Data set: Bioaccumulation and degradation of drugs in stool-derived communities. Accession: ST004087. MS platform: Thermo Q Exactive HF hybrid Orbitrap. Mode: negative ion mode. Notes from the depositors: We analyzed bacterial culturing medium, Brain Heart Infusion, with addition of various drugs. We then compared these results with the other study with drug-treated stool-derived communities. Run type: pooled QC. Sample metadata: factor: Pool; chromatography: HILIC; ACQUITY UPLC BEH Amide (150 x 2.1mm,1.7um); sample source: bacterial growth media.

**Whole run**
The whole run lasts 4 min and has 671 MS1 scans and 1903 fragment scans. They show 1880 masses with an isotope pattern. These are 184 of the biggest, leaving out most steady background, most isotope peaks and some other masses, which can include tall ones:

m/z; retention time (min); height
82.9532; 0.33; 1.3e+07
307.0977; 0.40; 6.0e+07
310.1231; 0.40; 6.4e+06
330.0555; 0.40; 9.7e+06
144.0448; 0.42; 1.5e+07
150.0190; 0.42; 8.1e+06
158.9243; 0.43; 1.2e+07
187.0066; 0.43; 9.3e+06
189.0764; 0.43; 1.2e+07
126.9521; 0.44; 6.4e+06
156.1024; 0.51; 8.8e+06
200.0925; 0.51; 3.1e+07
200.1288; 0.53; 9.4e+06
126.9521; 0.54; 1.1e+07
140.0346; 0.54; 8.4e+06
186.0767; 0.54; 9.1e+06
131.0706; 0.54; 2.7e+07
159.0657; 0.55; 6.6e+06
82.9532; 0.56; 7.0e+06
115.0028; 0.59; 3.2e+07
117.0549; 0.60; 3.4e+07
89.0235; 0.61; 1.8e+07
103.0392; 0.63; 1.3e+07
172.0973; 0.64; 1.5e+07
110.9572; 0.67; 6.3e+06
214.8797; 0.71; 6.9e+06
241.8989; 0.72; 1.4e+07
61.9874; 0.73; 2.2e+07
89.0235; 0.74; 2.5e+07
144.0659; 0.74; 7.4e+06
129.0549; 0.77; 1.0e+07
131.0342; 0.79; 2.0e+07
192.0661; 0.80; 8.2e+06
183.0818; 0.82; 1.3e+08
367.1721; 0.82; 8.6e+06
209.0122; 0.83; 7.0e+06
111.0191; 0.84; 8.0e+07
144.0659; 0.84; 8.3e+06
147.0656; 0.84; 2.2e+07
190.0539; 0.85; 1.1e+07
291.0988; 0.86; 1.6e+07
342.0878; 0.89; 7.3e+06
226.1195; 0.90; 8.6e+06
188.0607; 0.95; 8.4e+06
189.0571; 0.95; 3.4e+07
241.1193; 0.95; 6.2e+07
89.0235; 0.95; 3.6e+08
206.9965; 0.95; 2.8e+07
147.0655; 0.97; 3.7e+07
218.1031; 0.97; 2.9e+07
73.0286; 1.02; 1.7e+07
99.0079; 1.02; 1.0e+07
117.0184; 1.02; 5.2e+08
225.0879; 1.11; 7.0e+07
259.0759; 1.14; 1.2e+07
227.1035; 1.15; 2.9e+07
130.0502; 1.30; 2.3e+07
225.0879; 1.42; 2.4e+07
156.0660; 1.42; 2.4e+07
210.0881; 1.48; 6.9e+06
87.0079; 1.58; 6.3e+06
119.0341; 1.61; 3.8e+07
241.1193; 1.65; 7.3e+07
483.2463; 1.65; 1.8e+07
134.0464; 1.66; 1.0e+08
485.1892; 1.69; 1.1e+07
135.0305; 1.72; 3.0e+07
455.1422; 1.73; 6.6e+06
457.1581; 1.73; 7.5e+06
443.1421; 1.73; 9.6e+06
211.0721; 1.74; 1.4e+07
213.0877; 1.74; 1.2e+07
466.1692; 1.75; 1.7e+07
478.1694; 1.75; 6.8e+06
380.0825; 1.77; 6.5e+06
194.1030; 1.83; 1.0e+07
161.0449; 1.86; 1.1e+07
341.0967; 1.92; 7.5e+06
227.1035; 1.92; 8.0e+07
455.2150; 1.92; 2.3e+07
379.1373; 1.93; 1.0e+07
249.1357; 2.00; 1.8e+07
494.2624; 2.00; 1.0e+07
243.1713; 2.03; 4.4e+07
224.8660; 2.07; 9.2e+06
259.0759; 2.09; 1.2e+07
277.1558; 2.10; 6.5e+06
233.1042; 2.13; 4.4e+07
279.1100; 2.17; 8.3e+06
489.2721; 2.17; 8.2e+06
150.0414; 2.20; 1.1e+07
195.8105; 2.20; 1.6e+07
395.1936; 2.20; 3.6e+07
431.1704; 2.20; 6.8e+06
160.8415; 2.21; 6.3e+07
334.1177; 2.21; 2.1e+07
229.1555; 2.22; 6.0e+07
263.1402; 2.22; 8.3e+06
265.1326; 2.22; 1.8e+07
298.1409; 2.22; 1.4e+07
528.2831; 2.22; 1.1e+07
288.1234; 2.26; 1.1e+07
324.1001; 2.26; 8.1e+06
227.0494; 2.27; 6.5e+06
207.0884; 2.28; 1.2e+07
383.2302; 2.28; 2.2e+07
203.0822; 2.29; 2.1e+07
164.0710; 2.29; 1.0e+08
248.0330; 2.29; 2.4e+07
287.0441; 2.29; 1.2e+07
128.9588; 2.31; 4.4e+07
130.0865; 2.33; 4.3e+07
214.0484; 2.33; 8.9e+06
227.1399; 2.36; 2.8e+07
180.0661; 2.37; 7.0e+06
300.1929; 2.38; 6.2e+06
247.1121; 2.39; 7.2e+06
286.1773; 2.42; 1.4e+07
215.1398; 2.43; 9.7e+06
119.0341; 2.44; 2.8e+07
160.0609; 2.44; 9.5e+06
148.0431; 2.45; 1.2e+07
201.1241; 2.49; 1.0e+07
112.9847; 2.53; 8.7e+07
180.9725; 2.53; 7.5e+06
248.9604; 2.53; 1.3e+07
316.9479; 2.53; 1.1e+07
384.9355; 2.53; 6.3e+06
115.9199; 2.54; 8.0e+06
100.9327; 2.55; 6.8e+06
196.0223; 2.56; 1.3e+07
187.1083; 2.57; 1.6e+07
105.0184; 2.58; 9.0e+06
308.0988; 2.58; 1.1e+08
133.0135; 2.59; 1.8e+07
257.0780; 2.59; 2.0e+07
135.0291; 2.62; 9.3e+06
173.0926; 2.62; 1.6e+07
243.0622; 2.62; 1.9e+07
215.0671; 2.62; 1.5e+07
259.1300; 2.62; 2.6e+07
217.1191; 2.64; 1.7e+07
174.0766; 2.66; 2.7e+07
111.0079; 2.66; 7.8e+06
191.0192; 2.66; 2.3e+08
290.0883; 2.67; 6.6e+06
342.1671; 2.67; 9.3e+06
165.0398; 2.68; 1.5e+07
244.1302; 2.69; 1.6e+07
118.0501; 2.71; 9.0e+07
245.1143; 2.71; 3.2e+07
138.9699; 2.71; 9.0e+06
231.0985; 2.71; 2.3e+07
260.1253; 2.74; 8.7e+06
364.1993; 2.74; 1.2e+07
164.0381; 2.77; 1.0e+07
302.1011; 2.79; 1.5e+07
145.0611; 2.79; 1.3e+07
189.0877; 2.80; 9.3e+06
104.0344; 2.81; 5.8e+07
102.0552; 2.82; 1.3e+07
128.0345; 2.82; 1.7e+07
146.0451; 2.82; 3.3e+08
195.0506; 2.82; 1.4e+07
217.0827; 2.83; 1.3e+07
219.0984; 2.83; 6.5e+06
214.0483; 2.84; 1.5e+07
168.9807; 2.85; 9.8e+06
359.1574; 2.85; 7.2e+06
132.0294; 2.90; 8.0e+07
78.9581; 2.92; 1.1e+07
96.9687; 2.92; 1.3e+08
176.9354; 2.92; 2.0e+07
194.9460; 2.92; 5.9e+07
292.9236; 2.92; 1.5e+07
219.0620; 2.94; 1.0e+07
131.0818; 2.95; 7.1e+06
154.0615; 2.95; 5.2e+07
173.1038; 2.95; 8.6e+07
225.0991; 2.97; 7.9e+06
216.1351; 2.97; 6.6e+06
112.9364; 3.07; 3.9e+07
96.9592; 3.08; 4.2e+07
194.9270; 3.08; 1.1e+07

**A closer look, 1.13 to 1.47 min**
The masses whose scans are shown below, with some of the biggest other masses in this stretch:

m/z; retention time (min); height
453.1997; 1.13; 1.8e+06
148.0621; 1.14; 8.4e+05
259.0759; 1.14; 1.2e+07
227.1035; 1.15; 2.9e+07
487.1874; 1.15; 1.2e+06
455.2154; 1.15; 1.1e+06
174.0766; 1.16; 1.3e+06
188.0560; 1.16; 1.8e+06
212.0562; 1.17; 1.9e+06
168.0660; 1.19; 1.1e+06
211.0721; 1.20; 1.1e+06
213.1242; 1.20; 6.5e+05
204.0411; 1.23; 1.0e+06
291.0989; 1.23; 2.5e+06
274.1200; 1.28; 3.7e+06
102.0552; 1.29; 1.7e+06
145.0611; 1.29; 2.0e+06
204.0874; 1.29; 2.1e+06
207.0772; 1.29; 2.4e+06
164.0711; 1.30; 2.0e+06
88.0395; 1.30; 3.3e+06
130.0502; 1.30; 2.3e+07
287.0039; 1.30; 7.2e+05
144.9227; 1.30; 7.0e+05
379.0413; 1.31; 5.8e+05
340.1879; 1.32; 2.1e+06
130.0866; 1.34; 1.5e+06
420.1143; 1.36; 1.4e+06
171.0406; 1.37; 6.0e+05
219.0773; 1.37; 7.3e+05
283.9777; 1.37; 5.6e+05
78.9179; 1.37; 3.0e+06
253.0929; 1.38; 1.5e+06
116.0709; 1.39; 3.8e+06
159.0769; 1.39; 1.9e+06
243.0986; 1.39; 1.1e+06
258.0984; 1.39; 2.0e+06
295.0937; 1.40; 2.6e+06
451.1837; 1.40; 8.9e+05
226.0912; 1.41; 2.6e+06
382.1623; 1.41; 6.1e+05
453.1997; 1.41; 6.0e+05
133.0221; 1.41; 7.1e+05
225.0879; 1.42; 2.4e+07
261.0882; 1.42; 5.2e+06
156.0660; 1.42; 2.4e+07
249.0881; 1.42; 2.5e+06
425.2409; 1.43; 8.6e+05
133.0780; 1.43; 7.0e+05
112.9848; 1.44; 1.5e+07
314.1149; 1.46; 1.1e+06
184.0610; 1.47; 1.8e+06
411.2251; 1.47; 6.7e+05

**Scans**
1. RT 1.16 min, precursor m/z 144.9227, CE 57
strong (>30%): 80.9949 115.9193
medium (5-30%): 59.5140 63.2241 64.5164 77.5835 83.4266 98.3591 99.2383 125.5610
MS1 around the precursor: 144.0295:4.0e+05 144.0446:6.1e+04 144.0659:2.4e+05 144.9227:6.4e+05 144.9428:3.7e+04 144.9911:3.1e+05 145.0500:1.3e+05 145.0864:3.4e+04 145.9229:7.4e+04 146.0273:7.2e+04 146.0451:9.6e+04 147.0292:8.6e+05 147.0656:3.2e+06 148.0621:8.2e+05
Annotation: Likely inorganic or metal-containing ion. This scan alone may not settle the call. Estimated probability 0.76.

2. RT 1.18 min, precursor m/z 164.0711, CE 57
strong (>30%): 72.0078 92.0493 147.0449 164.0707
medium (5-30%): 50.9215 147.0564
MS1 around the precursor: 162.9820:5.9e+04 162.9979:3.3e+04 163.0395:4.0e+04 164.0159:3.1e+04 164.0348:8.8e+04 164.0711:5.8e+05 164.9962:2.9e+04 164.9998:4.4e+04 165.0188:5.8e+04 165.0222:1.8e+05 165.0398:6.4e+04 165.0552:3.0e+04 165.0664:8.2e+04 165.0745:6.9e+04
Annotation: The ion is C9H10NO2-. Estimated probability 0.99. Class: Carboxylic acids and derivatives.
Peaks:
  m/z 72.0078 C2H2NO2- (loss of C7H8)
  m/z 92.0493 C6H6N- (loss of C3H4O2)
  m/z 147.0449 C9H7O2- (loss of NH3)
  m/z 164.0707 C9H10NO2- (precursor)

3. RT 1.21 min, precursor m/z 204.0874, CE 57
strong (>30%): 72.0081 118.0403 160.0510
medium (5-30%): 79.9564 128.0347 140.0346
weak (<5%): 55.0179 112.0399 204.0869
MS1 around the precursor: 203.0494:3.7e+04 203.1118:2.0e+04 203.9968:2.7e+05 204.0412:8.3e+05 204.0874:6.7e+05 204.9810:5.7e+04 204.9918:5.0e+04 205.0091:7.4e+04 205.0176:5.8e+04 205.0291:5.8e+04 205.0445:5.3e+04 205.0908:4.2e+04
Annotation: The ion is C8H14NO5-. This scan alone may not settle the call. Some main peaks are unassigned, so the spectrum may be mixed. The spectrum may be mixed.

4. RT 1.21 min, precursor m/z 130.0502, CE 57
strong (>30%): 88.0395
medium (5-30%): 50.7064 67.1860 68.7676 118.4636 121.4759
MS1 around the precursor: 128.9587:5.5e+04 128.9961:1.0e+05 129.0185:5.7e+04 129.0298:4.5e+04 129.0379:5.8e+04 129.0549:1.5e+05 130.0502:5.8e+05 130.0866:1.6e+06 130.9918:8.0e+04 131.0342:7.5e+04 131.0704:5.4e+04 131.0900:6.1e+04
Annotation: The ion is C5H8NO3-. This scan alone may not settle the call. Estimated probability 0.97. The spectrum may be mixed.
Possible structures for C5H9NO3 [M-H]- (probability):
  N-acetylalanine, CC(=O)NC(C)C(=O)O (20%)
  N-Acetyl-beta-alanine, CC(=O)NCCC(=O)O (7%)
  none of these (73%)
Peaks:
  m/z 88.0395 C3H6NO2- (loss of C2H2O)

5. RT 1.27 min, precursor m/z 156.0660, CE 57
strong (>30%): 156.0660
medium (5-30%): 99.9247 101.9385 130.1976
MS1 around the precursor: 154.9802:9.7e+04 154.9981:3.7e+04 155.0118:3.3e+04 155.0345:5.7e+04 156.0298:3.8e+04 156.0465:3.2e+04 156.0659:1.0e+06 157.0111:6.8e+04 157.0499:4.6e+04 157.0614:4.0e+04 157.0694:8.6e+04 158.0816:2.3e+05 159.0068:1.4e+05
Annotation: Ion formula probably C7H10NO3-. This scan alone may not settle the call.

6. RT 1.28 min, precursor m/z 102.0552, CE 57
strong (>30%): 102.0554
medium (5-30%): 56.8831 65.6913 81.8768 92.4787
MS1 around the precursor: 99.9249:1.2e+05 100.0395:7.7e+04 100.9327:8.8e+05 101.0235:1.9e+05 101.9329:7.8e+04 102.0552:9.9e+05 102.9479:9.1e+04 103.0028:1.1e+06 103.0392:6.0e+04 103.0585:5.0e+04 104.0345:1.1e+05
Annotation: Ion formula probably C4H8NO2-. May be an in-source fragment.

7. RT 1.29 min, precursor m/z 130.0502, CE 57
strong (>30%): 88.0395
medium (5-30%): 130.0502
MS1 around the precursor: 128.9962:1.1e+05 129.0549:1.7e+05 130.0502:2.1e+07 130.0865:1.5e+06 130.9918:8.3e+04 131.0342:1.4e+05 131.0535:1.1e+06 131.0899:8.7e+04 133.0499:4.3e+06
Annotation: The ion is C5H8NO3-. This scan alone may not settle the call. Estimated probability 0.97.
Possible structures for C5H9NO3 [M-H]- (probability):
  N-acetylalanine, CC(=O)NC(C)C(=O)O (19%)
  none of these (81%)
Peaks:
  m/z 88.0395 C3H6NO2- (loss of C2H2O)
  m/z 130.0502 C5H8NO3- (precursor)

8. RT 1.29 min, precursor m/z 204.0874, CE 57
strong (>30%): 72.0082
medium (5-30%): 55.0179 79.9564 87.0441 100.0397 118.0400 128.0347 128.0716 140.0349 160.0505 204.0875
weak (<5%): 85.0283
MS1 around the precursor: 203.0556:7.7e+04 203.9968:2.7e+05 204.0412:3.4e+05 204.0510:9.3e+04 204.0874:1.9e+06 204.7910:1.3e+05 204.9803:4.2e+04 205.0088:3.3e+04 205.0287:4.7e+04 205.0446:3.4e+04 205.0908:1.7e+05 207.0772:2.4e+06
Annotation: The ion is C8H14NO5-. Estimated probability 0.97. Class: Carboxylic acids and derivatives.
Peaks:
  m/z 55.0179 C3H3O- (loss of C5H11NO4)
  m/z 72.0082 C2H2NO2- (loss of C6H12O3)
  m/z 85.0283 C4H5O2- (loss of C4H9NO3)
  m/z 87.0441 C4H7O2- (loss of C4H7NO3)
  m/z 100.0397 C4H6NO2- (loss of C4H8O3)
  m/z 128.0347 C5H6NO3- (loss of C3H8O2)
  m/z 128.0716 C6H10NO2- (loss of C2H4O3)
  m/z 140.0349 C6H6NO3-
  m/z 204.0875 C8H14NO5- (precursor)

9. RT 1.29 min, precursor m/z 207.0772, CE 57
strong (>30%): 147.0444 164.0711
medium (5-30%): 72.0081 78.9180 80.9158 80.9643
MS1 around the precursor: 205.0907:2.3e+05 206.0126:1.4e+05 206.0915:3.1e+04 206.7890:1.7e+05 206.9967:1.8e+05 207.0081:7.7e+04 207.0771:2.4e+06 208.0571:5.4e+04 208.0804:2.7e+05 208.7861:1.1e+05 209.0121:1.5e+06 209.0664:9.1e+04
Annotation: Likely N-carbamoylphenylalanine, NC(=O)NC(Cc1ccccc1)C(=O)O (C10H12N2O3, [M-H]-). Estimated probability 0.77. Class: Carboxylic acids and derivatives.
Possible structures for C10H12N2O3 [M-H]- (probability):
  N-carbamoylphenylalanine, NC(=O)NC(Cc1ccccc1)C(=O)O (77%)
  none of these (23%)
Peaks:
  m/z 72.0081 C2H2NO2- (loss of C8H9NO)
  m/z 147.0444 C9H7O2- from *C(Cc1ccccc1)C(=O)O
  m/z 164.0711 C9H10NO2- (loss of HNCO)

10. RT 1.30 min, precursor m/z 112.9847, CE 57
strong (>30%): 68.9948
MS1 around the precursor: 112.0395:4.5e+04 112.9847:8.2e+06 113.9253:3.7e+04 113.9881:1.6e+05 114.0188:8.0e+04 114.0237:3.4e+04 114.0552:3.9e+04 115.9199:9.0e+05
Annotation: Likely Trifluoroacetic acid, O=C(O)C(F)(F)F (C2HF3O2, [M-H]-). Estimated probability 0.77. Class: Carboxylic acids and derivatives. This scan alone may not settle the call.
Possible structures for C2HF3O2 [M-H]- (probability):
  Trifluoroacetic acid, O=C(O)C(F)(F)F (77%)
  none of these (23%)
Peaks:
  m/z 68.9948 CF3- (loss of CO2)

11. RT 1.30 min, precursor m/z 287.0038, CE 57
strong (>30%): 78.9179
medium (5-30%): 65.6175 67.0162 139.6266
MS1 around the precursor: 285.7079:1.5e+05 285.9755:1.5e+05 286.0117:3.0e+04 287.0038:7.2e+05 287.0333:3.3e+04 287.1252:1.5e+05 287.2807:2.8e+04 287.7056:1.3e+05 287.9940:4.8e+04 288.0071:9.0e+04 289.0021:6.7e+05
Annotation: [M-H]- of C10H13BrN2O3; best candidate, uncertain: Propallylonal, C=C(Br)CC1(C(C)C)C(=O)NC(=O)NC1=O. This scan alone may not settle the call. Estimated probability 0.63.
Possible structures for C10H13BrN2O3 [M-H]- (probability):
  Propallylonal, C=C(Br)CC1(C(C)C)C(=O)NC(=O)NC1=O (63%)
  none of these (37%)
Peaks:
  m/z 78.9179 Br-

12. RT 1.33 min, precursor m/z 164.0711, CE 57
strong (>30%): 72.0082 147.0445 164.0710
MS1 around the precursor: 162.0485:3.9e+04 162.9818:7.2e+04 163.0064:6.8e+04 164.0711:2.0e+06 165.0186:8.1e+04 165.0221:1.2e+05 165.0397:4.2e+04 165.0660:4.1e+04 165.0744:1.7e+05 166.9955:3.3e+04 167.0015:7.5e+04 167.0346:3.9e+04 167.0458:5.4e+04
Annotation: Phenylalanine, NC(Cc1ccccc1)C(=O)O; C9H11NO2, [M-H]-. No standard was run. Estimated probability 0.97. Class: Carboxylic acids and derivatives.
Possible structures for C9H11NO2 [M-H]- (probability):
  Phenylalanine, NC(Cc1ccccc1)C(=O)O (97%)
  none of these (3%)
Peaks:
  m/z 72.0082 C2H2NO2- (loss of C7H8)
  m/z 147.0445 C9H7O2- (loss of NH3)
  m/z 164.0710 C9H10NO2- (precursor)

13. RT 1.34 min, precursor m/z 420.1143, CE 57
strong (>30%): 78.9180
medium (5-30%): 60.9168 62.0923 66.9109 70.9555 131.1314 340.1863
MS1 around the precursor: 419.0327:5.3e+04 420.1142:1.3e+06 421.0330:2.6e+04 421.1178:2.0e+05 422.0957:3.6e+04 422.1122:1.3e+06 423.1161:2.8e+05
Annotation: Ion formula probably C17H23BrN7O-. This scan alone may not settle the call. Estimated probability 0.80.
Peaks:
  m/z 78.9180 Br-
  m/z 340.1863 C17H22N7O- (loss of HBr)

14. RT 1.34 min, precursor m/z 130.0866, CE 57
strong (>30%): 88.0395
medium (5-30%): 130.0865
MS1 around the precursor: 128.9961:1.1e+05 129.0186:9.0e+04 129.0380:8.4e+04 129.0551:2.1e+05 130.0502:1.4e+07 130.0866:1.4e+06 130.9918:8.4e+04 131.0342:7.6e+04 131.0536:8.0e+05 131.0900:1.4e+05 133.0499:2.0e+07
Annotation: Likely formula C6H13NO2 ([M-H]-, ion C6H12NO2-). This scan alone may not settle the call. Estimated probability 0.82. The spectrum may be mixed.
Peaks:
  m/z 88.0395 C3H6NO2- (loss of C3H6)
  m/z 130.0865 C6H12NO2- (precursor)

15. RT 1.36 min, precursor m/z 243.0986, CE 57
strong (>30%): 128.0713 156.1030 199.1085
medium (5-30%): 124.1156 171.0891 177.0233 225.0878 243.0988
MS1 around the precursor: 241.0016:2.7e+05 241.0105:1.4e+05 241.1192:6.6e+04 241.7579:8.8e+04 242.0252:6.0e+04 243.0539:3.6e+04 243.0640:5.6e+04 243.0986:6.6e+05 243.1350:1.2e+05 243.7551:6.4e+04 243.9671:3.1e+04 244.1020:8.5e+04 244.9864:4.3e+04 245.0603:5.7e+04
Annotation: Ion formula probably C10H15N2O5-. Estimated probability 0.74. Class: Carboxylic acids and derivatives.
Peaks:
  m/z 128.0713 C6H10NO2- (loss of C4H5NO3)
  m/z 156.1030 C8H14NO2- (loss of C2HNO3)
  m/z 199.1085 C9H15N2O3- (loss of CO2)
  m/z 225.0878 C10H13N2O4- (loss of H2O)
  m/z 243.0988 C10H15N2O5- (precursor)

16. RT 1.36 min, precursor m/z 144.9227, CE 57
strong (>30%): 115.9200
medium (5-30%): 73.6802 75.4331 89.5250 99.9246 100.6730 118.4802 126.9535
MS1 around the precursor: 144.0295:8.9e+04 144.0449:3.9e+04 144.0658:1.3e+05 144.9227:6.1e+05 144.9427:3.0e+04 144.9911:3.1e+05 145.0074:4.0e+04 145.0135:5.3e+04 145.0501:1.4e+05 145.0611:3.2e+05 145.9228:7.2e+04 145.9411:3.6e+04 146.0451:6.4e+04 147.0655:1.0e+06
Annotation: Likely inorganic or metal-containing ion. This scan alone may not settle the call. Estimated probability 0.77. The spectrum may be mixed.

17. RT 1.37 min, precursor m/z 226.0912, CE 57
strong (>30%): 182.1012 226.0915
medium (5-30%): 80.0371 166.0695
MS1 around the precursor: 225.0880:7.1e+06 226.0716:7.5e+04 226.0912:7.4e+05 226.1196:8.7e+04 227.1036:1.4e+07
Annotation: Ion formula probably C10H13N2O4-. What was isolated is the M+1 isotope of that ion.

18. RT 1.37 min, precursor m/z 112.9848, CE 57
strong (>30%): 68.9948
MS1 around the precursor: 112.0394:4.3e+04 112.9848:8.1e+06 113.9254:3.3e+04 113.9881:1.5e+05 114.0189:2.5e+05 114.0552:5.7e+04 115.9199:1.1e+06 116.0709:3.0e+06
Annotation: Likely Trifluoroacetic acid, O=C(O)C(F)(F)F (C2HF3O2, [M-H]-). Estimated probability 0.77. Class: Carboxylic acids and derivatives. This scan alone may not settle the call.
Possible structures for C2HF3O2 [M-H]- (probability):
  Trifluoroacetic acid, O=C(O)C(F)(F)F (77%)
  none of these (23%)
Peaks:
  m/z 68.9948 CF3- (loss of CO2)

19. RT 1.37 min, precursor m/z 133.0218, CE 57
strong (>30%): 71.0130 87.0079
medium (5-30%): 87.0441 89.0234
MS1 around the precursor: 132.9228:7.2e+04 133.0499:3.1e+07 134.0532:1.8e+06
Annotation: Unknown. The spectrum may be mixed.

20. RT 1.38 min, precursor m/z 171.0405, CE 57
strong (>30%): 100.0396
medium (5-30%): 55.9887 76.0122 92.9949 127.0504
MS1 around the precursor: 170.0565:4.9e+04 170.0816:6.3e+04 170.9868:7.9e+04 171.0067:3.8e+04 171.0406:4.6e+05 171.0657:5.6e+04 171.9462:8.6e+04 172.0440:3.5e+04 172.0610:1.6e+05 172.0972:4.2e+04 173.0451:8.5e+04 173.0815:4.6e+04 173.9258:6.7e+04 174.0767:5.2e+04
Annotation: [M-H]- of C6H8N2O4; best candidate, uncertain: hydantoin-5-propionic acid, O=C(O)CCC1NC(=O)NC1=O. Estimated probability 0.68. Class: Azolidines.
Possible structures for C6H8N2O4 [M-H]- (probability):
  hydantoin-5-propionic acid, O=C(O)CCC1NC(=O)NC1=O (68%)
  2-[carboxymethyl(cyanomethyl)amino]acetic acid, N#CCN(CC(=O)O)CC(=O)O (3%)
  none of these (29%)
Peaks:
  m/z 100.0396 C4H6NO2- (loss of C2HNO2)
  m/z 127.0504 C5H7N2O2- (loss of CO2)

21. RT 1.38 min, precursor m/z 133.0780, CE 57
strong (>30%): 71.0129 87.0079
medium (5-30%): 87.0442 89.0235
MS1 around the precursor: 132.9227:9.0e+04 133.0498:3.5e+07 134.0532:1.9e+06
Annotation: Unassigned. The spectrum may be mixed.

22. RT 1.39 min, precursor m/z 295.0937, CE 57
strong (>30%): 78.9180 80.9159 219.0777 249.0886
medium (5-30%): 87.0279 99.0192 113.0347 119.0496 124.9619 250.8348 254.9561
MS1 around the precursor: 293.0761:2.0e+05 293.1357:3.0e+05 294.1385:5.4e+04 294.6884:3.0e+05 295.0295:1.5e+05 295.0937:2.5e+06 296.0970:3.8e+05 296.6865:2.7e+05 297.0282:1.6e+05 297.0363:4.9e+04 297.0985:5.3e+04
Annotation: Ion formula probably C13H15N2O6-.

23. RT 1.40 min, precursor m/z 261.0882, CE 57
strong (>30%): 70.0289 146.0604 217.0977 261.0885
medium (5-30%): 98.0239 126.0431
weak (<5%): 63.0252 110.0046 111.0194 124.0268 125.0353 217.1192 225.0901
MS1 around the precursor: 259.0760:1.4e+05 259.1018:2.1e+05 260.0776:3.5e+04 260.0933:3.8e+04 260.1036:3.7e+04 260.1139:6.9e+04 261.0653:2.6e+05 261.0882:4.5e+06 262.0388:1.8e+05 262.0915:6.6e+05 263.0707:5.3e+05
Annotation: [M-H]- of C13H14N2O4; a weak lead is O=C(O)CC1NC(=O)C(Cc2ccccc2)NC1=O or something close to it. Estimated probability 0.67. Class: Carboxylic acids and derivatives.
Peaks:
  m/z 70.0289 C3H4NO- (loss of C10H9NO3)
  m/z 98.0239 C4H4NO2- (loss of C9H9NO2)
  m/z 111.0194 C4H3N2O2- (loss of C9H10O2)
  m/z 125.0353 C5H5N2O2- (loss of C8H8O2)
  m/z 126.0431 C5H6N2O2-•
  m/z 146.0604 C9H8NO- (loss of C4H5NO3)
  m/z 217.0977 C12H13N2O2- (loss of CO2)
  m/z 261.0885 C13H13N2O4- (precursor)

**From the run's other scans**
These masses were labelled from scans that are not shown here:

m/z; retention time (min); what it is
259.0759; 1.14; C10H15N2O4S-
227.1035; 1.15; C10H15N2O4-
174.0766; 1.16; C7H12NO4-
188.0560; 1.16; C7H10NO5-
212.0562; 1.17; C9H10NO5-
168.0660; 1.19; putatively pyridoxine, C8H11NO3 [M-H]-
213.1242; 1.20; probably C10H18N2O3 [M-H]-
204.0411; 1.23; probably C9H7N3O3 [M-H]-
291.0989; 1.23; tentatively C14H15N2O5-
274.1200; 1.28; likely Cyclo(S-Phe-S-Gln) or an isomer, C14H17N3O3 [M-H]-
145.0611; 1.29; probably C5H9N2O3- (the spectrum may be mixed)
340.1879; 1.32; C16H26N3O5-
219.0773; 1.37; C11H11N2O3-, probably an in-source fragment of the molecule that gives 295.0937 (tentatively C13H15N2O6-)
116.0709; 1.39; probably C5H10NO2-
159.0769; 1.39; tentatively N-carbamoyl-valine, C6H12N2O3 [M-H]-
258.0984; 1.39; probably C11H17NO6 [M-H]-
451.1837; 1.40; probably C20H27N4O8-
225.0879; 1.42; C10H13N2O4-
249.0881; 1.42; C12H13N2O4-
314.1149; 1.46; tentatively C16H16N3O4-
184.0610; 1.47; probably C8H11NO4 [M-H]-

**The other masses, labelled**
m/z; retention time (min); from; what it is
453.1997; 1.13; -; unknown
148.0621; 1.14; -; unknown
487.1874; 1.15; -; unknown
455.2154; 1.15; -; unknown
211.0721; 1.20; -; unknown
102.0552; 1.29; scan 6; tentatively C4H8NO2-
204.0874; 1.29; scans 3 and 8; probably C8H14NO5- (the spectrum may be mixed)
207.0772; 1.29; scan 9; likely N-carbamoylphenylalanine, C10H12N2O3 [M-H]-
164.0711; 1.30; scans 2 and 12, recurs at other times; Phenylalanine, C9H11NO2 [M-H]- (perhaps background, or a peak's tail)
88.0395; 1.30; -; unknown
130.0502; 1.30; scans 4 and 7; probably C5H8NO3- (the spectrum may be mixed)
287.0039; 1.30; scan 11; tentatively Propallylonal, C10H13BrN2O3 [M-H]-
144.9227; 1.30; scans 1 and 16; probably an inorganic or metal-containing ion
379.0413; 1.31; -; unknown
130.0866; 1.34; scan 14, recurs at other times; probably C6H13NO2 [M-H]- (the spectrum may be mixed) (perhaps background, or a peak's tail)
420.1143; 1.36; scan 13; tentatively C17H23BrN7O-
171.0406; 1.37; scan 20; tentatively hydantoin-5-propionic acid, C6H8N2O4 [M-H]-
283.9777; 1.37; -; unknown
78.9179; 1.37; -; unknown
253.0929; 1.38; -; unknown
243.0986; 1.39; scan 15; tentatively C10H15N2O5-
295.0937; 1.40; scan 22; tentatively C13H15N2O6-
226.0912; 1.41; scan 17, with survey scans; probably an isotope peak of 225.0879
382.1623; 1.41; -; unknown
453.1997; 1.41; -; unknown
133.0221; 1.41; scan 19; unknown
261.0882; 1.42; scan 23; tentatively O=C(O)CC1NC(=O)C(Cc2ccccc2)NC1=O or an isomer, C13H14N2O4 [M-H]-
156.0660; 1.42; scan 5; tentatively C7H10NO3-
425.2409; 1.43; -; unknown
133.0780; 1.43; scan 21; unknown
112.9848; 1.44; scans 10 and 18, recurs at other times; likely Trifluoroacetic acid, C2HF3O2 [M-H]-, usually a lab contaminant (perhaps background, or a peak's tail)
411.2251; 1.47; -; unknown